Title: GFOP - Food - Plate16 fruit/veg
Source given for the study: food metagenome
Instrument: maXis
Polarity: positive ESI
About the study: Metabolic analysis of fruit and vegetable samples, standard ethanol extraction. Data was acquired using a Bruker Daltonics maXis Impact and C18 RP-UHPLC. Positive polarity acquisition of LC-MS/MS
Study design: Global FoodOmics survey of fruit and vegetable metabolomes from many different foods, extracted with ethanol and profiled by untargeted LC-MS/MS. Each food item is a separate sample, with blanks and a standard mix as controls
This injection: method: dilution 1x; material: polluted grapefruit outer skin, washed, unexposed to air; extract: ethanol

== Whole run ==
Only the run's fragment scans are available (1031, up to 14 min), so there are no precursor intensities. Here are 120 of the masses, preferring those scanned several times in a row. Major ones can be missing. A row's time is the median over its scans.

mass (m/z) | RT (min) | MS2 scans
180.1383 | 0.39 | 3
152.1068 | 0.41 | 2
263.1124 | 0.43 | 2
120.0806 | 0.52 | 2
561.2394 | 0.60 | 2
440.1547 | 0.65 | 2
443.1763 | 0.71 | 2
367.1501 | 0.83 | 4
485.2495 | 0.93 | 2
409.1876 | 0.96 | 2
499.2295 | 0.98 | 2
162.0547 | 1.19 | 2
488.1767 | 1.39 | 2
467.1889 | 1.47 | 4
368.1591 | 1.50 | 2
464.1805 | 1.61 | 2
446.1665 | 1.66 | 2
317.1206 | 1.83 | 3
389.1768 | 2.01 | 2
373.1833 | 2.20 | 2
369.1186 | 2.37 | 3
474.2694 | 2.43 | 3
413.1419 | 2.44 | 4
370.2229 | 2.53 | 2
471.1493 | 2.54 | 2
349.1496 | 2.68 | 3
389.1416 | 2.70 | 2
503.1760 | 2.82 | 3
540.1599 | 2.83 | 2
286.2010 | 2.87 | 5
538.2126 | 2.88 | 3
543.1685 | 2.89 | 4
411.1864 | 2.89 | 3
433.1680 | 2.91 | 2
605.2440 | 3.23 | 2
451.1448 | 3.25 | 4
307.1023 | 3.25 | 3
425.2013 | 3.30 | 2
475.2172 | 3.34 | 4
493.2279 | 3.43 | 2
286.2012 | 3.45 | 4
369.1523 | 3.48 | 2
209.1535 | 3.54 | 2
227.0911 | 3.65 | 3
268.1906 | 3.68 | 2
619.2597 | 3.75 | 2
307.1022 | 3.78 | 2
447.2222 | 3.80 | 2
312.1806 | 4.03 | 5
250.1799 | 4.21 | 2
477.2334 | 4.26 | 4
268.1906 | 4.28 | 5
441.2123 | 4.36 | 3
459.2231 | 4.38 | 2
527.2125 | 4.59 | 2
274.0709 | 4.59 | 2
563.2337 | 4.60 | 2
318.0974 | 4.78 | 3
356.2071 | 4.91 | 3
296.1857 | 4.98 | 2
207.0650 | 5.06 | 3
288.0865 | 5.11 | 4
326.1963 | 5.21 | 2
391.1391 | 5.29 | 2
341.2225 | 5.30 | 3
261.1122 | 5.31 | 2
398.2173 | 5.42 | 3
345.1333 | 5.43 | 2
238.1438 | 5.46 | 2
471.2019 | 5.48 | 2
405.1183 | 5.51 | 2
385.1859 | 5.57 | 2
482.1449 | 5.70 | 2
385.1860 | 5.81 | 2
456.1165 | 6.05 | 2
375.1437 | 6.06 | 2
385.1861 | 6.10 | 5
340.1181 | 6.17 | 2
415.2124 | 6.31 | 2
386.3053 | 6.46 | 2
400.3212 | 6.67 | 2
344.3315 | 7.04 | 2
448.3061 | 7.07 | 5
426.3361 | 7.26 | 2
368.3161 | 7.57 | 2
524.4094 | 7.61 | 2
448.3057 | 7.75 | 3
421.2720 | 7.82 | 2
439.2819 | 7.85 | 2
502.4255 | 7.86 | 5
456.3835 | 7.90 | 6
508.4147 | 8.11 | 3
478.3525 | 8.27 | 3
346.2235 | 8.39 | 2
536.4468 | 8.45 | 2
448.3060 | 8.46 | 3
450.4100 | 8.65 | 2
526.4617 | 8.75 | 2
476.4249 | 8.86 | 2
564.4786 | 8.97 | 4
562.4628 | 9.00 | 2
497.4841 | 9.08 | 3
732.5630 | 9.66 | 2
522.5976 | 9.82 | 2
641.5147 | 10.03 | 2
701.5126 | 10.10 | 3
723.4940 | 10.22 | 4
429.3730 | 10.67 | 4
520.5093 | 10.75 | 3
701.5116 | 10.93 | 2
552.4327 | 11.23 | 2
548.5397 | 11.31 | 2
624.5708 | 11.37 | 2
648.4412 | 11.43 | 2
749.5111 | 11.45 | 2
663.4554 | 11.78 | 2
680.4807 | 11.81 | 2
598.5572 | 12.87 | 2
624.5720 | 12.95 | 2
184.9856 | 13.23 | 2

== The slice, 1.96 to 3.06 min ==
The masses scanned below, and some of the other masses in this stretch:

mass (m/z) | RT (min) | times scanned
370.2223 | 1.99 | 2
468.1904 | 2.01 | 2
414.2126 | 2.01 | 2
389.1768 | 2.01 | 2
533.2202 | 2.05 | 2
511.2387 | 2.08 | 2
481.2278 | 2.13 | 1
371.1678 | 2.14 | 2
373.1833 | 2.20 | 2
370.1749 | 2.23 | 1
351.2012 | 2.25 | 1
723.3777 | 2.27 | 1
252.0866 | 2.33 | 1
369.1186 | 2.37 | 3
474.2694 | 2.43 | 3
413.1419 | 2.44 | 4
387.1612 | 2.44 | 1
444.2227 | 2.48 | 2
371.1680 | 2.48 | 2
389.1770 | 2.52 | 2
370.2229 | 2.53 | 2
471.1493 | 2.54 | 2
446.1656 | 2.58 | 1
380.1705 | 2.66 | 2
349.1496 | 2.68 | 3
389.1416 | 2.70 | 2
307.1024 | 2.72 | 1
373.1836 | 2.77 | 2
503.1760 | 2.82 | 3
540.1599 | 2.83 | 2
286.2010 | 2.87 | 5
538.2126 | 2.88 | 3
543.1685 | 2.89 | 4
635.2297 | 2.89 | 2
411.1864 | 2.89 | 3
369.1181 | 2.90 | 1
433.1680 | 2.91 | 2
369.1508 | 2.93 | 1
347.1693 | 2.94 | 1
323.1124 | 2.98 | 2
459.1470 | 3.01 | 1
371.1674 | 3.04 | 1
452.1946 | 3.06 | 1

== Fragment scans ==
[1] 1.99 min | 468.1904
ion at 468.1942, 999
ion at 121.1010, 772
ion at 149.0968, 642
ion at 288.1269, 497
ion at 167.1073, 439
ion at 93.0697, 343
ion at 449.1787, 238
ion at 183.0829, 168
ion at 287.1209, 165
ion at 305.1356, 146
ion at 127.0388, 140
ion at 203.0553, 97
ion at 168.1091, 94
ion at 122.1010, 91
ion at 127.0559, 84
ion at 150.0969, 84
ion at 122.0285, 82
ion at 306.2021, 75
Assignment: Precursor loses C6H12O6 to 288.1269. Low-mass fragments fit 127.0388 C6H7O3+, 121.1010 C9H13+, 93.0697 C7H9+.

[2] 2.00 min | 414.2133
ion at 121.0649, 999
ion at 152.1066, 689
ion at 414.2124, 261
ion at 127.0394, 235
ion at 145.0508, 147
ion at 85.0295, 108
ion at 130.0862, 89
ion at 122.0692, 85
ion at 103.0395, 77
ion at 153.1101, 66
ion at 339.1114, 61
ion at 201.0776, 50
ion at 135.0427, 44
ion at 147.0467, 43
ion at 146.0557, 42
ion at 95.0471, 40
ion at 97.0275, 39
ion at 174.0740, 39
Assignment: Low-mass fragments fit 152.1066 C9H14NO+, 145.0508 C7H5N4+, 130.0862 C6H12NO2+, 127.0394 C6H7O3+, 121.0649 C8H9O+. Formula candidates: C21H28N5O4+, score 0.33.

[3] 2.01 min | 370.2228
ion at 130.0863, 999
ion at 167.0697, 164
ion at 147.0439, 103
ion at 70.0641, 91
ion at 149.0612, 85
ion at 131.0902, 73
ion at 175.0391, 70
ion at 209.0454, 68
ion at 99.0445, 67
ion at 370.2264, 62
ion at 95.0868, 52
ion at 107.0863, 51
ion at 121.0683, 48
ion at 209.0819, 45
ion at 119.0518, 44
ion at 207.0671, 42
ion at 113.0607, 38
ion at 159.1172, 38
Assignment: Formula candidates: C19H32NO6+, score 0.66. If C19H32NO6+: fragments: 175.0391 C10H7O3+, 167.0697 C9H11O3+, 147.0439 C9H7O2+, 107.0863 C8H11+, 99.0445 C5H7O2+.

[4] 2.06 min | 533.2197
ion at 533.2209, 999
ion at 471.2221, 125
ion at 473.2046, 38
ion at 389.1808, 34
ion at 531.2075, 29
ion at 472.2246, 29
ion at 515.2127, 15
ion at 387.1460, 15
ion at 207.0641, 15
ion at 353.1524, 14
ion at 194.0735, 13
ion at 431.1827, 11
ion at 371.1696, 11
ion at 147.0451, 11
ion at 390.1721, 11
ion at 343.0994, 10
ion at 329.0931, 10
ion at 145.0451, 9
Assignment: Ion formula C22H38NaO13+; adduct and structure open. Another ion of the same compound would help confirm this.

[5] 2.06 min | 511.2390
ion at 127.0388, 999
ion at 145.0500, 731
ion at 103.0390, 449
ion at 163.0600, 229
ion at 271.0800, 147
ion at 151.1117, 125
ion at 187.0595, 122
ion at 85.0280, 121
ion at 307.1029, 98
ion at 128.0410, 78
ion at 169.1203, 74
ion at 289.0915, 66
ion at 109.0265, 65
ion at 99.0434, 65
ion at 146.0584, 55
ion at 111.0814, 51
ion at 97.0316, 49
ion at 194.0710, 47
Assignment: C22H39O13+; most likely C22H38O13 as [M+H]+. No structure assigned. Confidence 0.84.
Fragment ions:
- 85.0280 C4H5O2+
- 99.0434 C5H7O2+
- 103.0390 C4H7O3+
- 127.0388 C6H7O3+
- 145.0500 C6H9O4+
- 151.1117 C10H15O+
- 163.0600 C6H11O5+
- 187.0595 C8H11O5+
- 271.0800 C12H15O7+
- 289.0915 C12H17O8+
- 307.1029 C12H19O9+

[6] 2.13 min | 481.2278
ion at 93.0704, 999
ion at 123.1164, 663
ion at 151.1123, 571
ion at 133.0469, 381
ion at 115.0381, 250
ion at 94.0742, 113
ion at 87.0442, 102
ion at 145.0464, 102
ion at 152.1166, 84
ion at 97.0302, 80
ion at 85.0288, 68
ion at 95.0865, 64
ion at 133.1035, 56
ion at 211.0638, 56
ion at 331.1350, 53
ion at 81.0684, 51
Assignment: Low-mass fragments fit 123.1164 C9H15+, 87.0442 C4H7O2+, 85.0288 C4H5O2+.

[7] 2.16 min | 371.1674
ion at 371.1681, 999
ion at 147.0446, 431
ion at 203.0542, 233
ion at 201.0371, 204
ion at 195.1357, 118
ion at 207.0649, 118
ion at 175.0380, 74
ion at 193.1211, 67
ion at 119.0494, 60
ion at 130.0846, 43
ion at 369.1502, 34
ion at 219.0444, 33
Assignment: C16H28NaO8+; most likely C16H28O8 as [M+Na]+. No structure assigned. Confidence 0.95.
Fragment ions:
- 119.0494 C8H7O+
- 147.0446 C9H7O2+
- 175.0380 C10H7O3+
- 193.1211 C12H17O2+
- 195.1357 C10H20NaO2+
- 201.0371 C6H10NaO6+
- 203.0542 C8H11O6+
- 371.1681 C16H28NaO8+ precursor

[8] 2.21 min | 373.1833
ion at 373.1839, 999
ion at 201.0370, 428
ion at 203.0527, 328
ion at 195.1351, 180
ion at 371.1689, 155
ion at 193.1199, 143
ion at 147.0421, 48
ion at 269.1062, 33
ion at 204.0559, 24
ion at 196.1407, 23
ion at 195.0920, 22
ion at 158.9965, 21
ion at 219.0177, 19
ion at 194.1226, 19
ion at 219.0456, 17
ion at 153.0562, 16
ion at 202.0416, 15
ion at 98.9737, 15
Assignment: C16H30NaO8+; most likely C16H30O8 as [M+Na]+. No structure assigned. Confidence 0.97.
Fragment ions:
- 193.1199 C10H18NaO2+
- 195.1351 C10H20NaO2+
- 201.0370 C6H10NaO6+
- 203.0527 C6H12NaO6+
- 373.1839 C16H30NaO8+ precursor

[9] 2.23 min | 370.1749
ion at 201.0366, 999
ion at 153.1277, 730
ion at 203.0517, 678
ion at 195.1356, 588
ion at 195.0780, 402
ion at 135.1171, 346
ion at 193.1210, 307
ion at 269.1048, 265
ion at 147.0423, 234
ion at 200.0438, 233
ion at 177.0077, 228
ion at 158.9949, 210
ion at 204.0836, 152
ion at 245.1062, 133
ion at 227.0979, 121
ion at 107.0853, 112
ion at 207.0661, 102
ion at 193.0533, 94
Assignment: Low-mass fragments fit 153.1277 C10H17O+, 135.1171 C10H15+, 107.0853 C8H11+.

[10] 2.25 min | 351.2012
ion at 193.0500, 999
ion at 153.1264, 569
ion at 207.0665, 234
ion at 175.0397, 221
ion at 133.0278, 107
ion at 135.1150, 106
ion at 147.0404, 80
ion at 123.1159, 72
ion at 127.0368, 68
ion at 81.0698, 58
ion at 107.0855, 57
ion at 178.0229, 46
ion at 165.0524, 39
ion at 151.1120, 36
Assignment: Appears at about the same time as scan 8, and together they fit one molecule, C16H30O8, as [M+Na]+ there and [M+H]+ here. So this ion is probably C16H31O8+.
Fragment ions:
- 81.0698 C6H9+
- 107.0855 C8H11+
- 123.1159 C9H15+
- 133.0278 C8H5O2+
- 153.1264 C10H17O+
- 175.0397 C10H7O3+
- 193.0500 C10H9O4+

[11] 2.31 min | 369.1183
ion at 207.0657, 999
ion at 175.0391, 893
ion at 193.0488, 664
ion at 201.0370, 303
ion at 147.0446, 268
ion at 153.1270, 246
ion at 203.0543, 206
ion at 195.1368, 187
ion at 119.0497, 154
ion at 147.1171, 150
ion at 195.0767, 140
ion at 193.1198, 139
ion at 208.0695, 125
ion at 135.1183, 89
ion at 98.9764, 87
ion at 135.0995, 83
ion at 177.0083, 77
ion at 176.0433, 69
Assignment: Ion formula C17H21O9+; adduct and structure open. Confidence 0.96.
Ranked candidates for C17H22O10 [M+H-H2O]+:
- 0.06 Sinapoylhexoside, COc1cc(C=CC(=O)OC2OC(CO)C(O)C(O)C2O)cc(OC)c1O
- 0.04 COc1cc(C=CC(=O)OCC(O)C(O)C(O)C(O)C=O)cc(OC)c1O
- 0.90 something else
Fragment ions:
- 119.0497 C8H7O+
- 147.0446 C9H7O2+
- 147.1171 C11H15+
- 153.1270 C10H17O+
- 175.0391 C10H7O3+
- 193.0488 C10H9O4+
- 203.0543 C8H11O6+
- 207.0657 C11H11O4+

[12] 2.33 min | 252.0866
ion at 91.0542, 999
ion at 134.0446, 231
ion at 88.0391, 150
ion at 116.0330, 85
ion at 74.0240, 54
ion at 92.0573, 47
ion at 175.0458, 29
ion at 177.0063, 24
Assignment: Phenylacetylaspartic acid, C12H13NO5, [M+H]+, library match (level 2). SMILES OC(=O)CC(NC(=O)Cc1ccccc1)C(=O)O.
Fragment ions:
- 74.0240 C2H4NO2+
- 88.0391 C3H6NO2+
- 91.0542 C7H7+ benzyl/tropylium
- 134.0446 C4H8NO4+ (*NC(CC(=O)O)C(=O)O)

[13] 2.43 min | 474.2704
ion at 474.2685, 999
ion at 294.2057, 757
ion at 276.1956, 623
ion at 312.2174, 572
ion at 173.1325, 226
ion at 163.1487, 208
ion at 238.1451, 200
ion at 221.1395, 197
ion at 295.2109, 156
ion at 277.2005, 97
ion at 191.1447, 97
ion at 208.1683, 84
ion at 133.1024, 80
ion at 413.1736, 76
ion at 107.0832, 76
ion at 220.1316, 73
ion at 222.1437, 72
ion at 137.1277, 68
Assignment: Precursor loses C6H10O5 to 312.2174, C6H12O6 to 294.2057. Low-mass fragments fit 173.1325 C13H17+.

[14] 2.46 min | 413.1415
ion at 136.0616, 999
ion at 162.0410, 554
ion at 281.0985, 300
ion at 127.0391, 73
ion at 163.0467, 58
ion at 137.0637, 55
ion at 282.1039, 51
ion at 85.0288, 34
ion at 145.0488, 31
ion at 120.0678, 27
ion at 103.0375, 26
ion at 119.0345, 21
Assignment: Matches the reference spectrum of N6-Threonylcarbamoyladenosine. Formula C15H20N6O8, ion [M+H]+, structure CC(O)C(NC(=O)Nc1ncnc2c1ncn2C1OC(CO)C(O)C1O)C(=O)O. Isomers are not excluded.
Fragment ions:
- 85.0288 C4H5O2+
- 136.0616 C5H6N5+ protonated adenine
- 162.0410 C6H4N5O+
- 281.0985 C10H13N6O4+ (*n1cnc2c(NC(=O)NC(C(=O)O)C(C)O)ncnc21)

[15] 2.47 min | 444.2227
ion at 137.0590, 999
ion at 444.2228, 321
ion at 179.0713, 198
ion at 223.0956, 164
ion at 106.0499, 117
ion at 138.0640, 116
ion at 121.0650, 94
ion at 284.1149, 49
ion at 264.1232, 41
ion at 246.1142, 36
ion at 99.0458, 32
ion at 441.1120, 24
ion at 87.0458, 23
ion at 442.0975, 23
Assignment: Low-mass fragments fit 121.0650 C8H9O+, 106.0499 C3H8NO3+.

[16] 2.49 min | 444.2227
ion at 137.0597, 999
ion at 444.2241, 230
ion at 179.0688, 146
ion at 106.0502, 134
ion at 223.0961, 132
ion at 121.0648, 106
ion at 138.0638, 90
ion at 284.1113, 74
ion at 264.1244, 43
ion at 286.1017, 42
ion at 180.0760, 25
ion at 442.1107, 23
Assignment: Low-mass fragments fit 137.0597 C8H9O2+, 121.0648 C8H9O+, 106.0502 C3H8NO3+.

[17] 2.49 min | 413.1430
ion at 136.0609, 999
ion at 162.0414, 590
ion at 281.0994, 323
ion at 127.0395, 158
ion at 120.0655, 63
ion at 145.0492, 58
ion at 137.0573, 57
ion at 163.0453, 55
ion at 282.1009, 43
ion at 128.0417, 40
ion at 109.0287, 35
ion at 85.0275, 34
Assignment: Likely N6-Threonylcarbamoyladenosine, CC(O)C(NC(=O)Nc1ncnc2c1ncn2C1OC(CO)C(O)C1O)C(=O)O (C15H20N6O8, [M+H]+). Confidence 0.74.
Ranked candidates for C15H20N6O8 [M+H]+:
- 0.74 N6-Threonylcarbamoyladenosine, CC(O)C(NC(=O)Nc1ncnc2c1ncn2C1OC(CO)C(O)C1O)C(=O)O
- 0.26 something else
Fragment ions:
- 120.0655 C4H10NO3+ (*NC(C(=O)O)C(C)O)
- 127.0395 C6H7O3+
- 145.0492 C6H9O4+
- 162.0414 C6H4N5O+
- 281.0994 C10H13N6O4+ (*n1cnc2c(NC(=O)NC(C(=O)O)C(C)O)ncnc21)

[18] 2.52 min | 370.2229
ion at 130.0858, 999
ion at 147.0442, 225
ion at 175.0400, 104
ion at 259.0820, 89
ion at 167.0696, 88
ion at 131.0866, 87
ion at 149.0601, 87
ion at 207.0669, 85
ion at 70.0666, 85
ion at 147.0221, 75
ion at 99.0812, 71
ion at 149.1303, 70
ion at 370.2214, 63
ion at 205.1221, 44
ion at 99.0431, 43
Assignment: Formula candidates: C19H32NO6+, score 0.52. If C19H32NO6+: assigned product ions: 205.1221 C13H17O2+, 167.0696 C9H11O3+, 149.0601 C9H9O2+, 147.0442 C9H7O2+, 99.0812 C6H11O+, 99.0431 C5H7O2+.

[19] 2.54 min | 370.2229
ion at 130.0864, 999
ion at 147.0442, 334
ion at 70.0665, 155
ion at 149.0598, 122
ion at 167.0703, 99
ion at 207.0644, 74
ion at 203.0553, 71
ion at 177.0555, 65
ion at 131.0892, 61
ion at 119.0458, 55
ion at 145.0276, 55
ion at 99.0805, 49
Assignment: Formula candidates: C19H32NO6+, score 0.64. If C19H32NO6+: assigned ions: 203.0553 C8H11O6+, 167.0703 C9H11O3+, 149.0598 C9H9O2+, 147.0442 C9H7O2+, 145.0276 C9H5O2+, 99.0805 C6H11O+.

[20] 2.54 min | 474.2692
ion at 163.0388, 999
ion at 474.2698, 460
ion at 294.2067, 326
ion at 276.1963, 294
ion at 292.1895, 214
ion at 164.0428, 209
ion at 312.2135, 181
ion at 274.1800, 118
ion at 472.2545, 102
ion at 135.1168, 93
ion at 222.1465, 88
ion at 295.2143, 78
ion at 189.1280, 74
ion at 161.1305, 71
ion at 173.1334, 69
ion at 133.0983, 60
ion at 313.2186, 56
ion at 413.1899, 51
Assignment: Precursor loses C6H12O6 to 294.2067. Low-mass fragments fit 135.1168 C10H15+.

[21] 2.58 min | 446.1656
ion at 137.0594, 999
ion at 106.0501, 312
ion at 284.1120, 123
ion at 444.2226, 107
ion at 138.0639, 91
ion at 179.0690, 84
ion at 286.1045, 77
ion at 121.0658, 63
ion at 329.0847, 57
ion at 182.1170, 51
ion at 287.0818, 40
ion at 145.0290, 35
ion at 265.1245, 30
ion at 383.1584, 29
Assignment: C19H28NO11+; most likely C19H27NO11 as [M+H]+. No structure assigned. Confidence 0.92.
Fragment ions:
- 106.0501 C3H8NO3+
- 137.0594 C8H9O2+
- 182.1170 C10H16NO2+
- 284.1120 C13H18NO6+

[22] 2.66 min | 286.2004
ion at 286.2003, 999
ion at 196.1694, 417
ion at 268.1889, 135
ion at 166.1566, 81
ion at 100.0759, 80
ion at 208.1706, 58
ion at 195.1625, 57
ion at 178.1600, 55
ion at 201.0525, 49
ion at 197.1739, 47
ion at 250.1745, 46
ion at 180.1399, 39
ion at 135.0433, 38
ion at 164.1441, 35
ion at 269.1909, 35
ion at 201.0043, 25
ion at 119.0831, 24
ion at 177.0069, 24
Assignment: Precursor loses H2O to 268.1889. Low-mass fragments fit 100.0759 C5H10NO+.

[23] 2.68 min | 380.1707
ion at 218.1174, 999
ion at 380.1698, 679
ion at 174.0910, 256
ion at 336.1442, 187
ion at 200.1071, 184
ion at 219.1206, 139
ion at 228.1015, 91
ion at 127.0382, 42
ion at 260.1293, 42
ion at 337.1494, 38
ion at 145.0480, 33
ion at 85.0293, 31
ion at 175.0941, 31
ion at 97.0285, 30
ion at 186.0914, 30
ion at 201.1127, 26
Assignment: C19H26NO7+; most likely C19H25NO7 as [M+H]+. No structure assigned. Confidence 0.97.
Fragment ions:
- 127.0382 C6H7O3+
- 174.0910 C11H12NO+
- 200.1071 C13H14NO+
- 218.1174 C13H16NO2+
- 228.1015 C14H14NO2+
- 336.1442 C17H22NO6+ (C2H4O lost)
- 380.1698 C19H26NO7+ precursor

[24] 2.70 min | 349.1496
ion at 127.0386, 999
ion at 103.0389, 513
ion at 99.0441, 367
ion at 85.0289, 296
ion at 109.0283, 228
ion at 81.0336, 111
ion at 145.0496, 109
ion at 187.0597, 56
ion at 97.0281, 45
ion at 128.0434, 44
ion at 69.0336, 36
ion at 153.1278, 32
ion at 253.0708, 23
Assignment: Ion formula C15H25O9+; adduct and structure open. Confidence 1.00.
Fragment ions:
- 81.0336 C5H5O+
- 85.0289 C4H5O2+
- 97.0281 C5H5O2+
- 99.0441 C5H7O2+
- 103.0389 C4H7O3+
- 109.0283 C6H5O2+
- 127.0386 C6H7O3+
- 145.0496 C6H9O4+
- 187.0597 C8H11O5+

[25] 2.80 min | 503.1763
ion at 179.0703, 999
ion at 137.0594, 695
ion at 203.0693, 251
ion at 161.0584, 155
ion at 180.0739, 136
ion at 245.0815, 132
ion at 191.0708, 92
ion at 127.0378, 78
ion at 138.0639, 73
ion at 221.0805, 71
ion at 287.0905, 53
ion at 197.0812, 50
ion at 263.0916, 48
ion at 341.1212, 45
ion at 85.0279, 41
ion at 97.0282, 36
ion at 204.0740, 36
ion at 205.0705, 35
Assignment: Ion formula probably C22H31O13+. Confidence 0.68.
Fragment ions:
- 85.0279 C4H5O2+
- 127.0378 C6H7O3+
- 137.0594 C8H9O2+
- 179.0703 C10H11O3+
- 191.0708 C11H11O3+
- 197.0812 C10H13O4+
- 203.0693 C12H11O3+
- 221.0805 C12H13O4+
- 245.0815 C14H13O4+
- 263.0916 C14H15O5+

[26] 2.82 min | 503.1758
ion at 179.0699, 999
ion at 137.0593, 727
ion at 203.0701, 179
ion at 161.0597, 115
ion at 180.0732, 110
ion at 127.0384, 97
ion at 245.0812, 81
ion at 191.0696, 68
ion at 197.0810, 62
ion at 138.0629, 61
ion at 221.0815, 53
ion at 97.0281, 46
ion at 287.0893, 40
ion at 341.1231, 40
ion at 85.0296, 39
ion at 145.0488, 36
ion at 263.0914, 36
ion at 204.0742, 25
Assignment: Ion formula probably C22H31O13+. Confidence 0.68.
Fragment ions:
- 97.0281 C5H5O2+
- 127.0384 C6H7O3+
- 137.0593 C8H9O2+
- 161.0597 C10H9O2+
- 179.0699 C10H11O3+
- 191.0696 C11H11O3+
- 197.0810 C10H13O4+
- 203.0701 C12H11O3+
- 221.0815 C12H13O4+
- 245.0812 C14H13O4+
- 341.1231 C16H21O8+

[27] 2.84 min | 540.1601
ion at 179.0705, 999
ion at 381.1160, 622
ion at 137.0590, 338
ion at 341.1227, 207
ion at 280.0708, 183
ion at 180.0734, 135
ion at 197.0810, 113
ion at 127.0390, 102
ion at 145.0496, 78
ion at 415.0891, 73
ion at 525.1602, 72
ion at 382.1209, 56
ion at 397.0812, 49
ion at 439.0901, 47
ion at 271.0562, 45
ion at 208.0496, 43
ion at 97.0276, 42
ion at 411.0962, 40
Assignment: Low-mass fragments fit 145.0496 C6H9O4+, 127.0390 C6H7O3+.

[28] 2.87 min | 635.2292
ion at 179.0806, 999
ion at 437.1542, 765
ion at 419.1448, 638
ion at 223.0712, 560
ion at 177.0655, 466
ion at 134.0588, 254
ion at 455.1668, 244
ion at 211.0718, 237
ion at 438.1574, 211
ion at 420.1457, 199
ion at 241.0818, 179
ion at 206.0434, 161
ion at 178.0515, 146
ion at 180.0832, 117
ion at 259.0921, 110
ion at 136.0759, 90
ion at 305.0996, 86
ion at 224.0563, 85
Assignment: Precursor loses C6H12O6 to 455.1668. Low-mass fragments fit 136.0759 C8H10NO+.

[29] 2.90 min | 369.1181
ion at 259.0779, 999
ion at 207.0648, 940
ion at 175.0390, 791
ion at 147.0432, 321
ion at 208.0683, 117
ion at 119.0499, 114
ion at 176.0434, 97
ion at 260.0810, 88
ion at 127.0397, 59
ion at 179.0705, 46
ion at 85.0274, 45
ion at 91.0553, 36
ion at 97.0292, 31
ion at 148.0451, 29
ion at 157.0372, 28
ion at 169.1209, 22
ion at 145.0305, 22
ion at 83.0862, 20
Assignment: Ion formula C17H21O9+; adduct and structure open. Confidence 0.97. Likely class: Cinnamic acids and derivatives. This scan alone may not settle the call.
Fragment ions:
- 85.0274 C4H5O2+
- 119.0499 C8H7O+
- 127.0397 C6H7O3+
- 147.0432 C9H7O2+
- 175.0390 C10H7O3+
- 179.0705 C10H11O3+
- 207.0648 C11H11O4+

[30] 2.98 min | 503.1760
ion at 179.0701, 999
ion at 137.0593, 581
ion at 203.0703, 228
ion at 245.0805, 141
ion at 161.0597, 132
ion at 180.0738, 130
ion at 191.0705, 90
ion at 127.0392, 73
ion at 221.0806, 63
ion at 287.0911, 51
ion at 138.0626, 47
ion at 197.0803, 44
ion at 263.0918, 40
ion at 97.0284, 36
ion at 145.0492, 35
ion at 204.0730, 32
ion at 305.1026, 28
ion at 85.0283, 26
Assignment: Ion formula probably C22H31O13+. Confidence 0.68.
Fragment ions:
- 127.0392 C6H7O3+
- 137.0593 C8H9O2+
- 161.0597 C10H9O2+
- 179.0701 C10H11O3+
- 191.0705 C11H11O3+
- 197.0803 C10H13O4+
- 203.0703 C12H11O3+
- 221.0806 C12H13O4+
- 245.0805 C14H13O4+
- 263.0918 C14H15O5+

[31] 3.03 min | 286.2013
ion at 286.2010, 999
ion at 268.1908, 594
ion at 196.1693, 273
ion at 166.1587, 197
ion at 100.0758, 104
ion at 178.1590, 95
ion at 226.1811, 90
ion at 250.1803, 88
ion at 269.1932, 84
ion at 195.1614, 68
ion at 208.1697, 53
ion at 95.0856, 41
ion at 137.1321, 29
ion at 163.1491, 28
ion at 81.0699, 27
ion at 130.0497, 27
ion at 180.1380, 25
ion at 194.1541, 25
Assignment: Ion formula C15H28NO4+; adduct and structure open. Confidence 0.98.
Fragment ions:
- 81.0699 C6H9+
- 95.0856 C7H11+
- 100.0758 C5H10NO+
- 130.0497 C5H8NO3+
- 137.1321 C10H17+
- 166.1587 C11H20N+
- 178.1590 C12H20N+
- 180.1380 C11H18NO+
- 194.1541 C12H20NO+ (C3H8O3 lost)
- 196.1693 C12H22NO+ (C3H6O3 lost)
- 208.1697 C13H22NO+ (C2H6O3 lost)
- 250.1803 C15H24NO2+ (2 H2O lost)
- 268.1908 C15H26NO3+ (H2O lost)
- 286.2010 C15H28NO4+ precursor

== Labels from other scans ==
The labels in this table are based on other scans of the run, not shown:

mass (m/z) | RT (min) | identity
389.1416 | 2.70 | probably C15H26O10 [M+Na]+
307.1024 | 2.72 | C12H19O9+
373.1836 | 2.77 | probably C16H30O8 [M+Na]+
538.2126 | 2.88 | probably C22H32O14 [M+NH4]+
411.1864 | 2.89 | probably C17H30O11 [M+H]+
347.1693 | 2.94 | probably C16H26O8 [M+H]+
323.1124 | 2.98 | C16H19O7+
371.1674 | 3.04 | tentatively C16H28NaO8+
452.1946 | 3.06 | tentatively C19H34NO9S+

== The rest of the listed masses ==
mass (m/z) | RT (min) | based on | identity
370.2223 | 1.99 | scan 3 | unknown
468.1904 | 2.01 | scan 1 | unknown
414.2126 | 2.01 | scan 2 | unknown
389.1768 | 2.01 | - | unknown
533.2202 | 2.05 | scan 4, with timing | probably [M+Na]+ of the molecule that gives 511.2387 (C22H38O13)
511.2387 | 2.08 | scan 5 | probably C22H38O13 [M+H]+
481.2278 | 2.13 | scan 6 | unknown
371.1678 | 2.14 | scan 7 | probably C16H28O8 [M+Na]+
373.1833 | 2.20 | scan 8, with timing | probably [M+Na]+ of the molecule that gives 351.2012 (C16H30O8)
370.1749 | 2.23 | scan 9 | unknown
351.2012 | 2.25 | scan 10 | probably C16H30O8 [M+H]+
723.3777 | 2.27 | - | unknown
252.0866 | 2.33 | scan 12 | putatively Phenylacetylaspartic acid, C12H13NO5 [M+H]+
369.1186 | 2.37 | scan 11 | C17H21O9+
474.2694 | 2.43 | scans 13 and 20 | unknown
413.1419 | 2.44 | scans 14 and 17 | putatively N6-Threonylcarbamoyladenosine, C15H20N6O8 [M+H]+
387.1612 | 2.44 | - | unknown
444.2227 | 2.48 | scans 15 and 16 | unknown
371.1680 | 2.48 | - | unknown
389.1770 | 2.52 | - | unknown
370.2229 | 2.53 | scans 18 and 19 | unknown
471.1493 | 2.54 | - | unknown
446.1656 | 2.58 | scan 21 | probably C19H27NO11 [M+H]+
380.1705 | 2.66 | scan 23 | probably C19H25NO7 [M+H]+
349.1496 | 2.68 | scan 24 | C15H25O9+
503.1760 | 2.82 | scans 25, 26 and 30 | tentatively C22H31O13+
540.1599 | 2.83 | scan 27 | unknown
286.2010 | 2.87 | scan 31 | C15H28NO4+
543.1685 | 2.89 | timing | probably [M+Na]+ of the molecule that gives 538.2126 (C22H32O14)
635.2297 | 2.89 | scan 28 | unknown
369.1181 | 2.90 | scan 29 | probably C17H21O9+
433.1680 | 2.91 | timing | probably [M+Na]+ of the molecule that gives 411.1864 (C17H30O11)
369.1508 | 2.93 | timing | probably [M+Na]+ of the molecule that gives 347.1693 (C16H26O8)
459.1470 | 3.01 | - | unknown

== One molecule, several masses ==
- At 2.08 min, 2 masses probably come from one molecule, C22H38O13: 511.2387 [M+H]+ and 533.2202 [M+Na]+.
- At 2.25 min, 2 masses probably come from one molecule, C16H30O8: 351.2012 [M+H]+ and 373.1833 [M+Na]+.
- At 2.88 min, 2 masses probably come from one molecule, C22H32O14: 538.2126 [M+NH4]+ and 543.1685 [M+Na]+.
- At 2.89 min, 2 masses probably come from one molecule, C17H30O11: 411.1864 [M+H]+ and 433.1680 [M+Na]+.
- At 2.94 min, 2 masses probably come from one molecule, C16H26O8: 347.1693 [M+H]+ and 369.1508 [M+Na]+.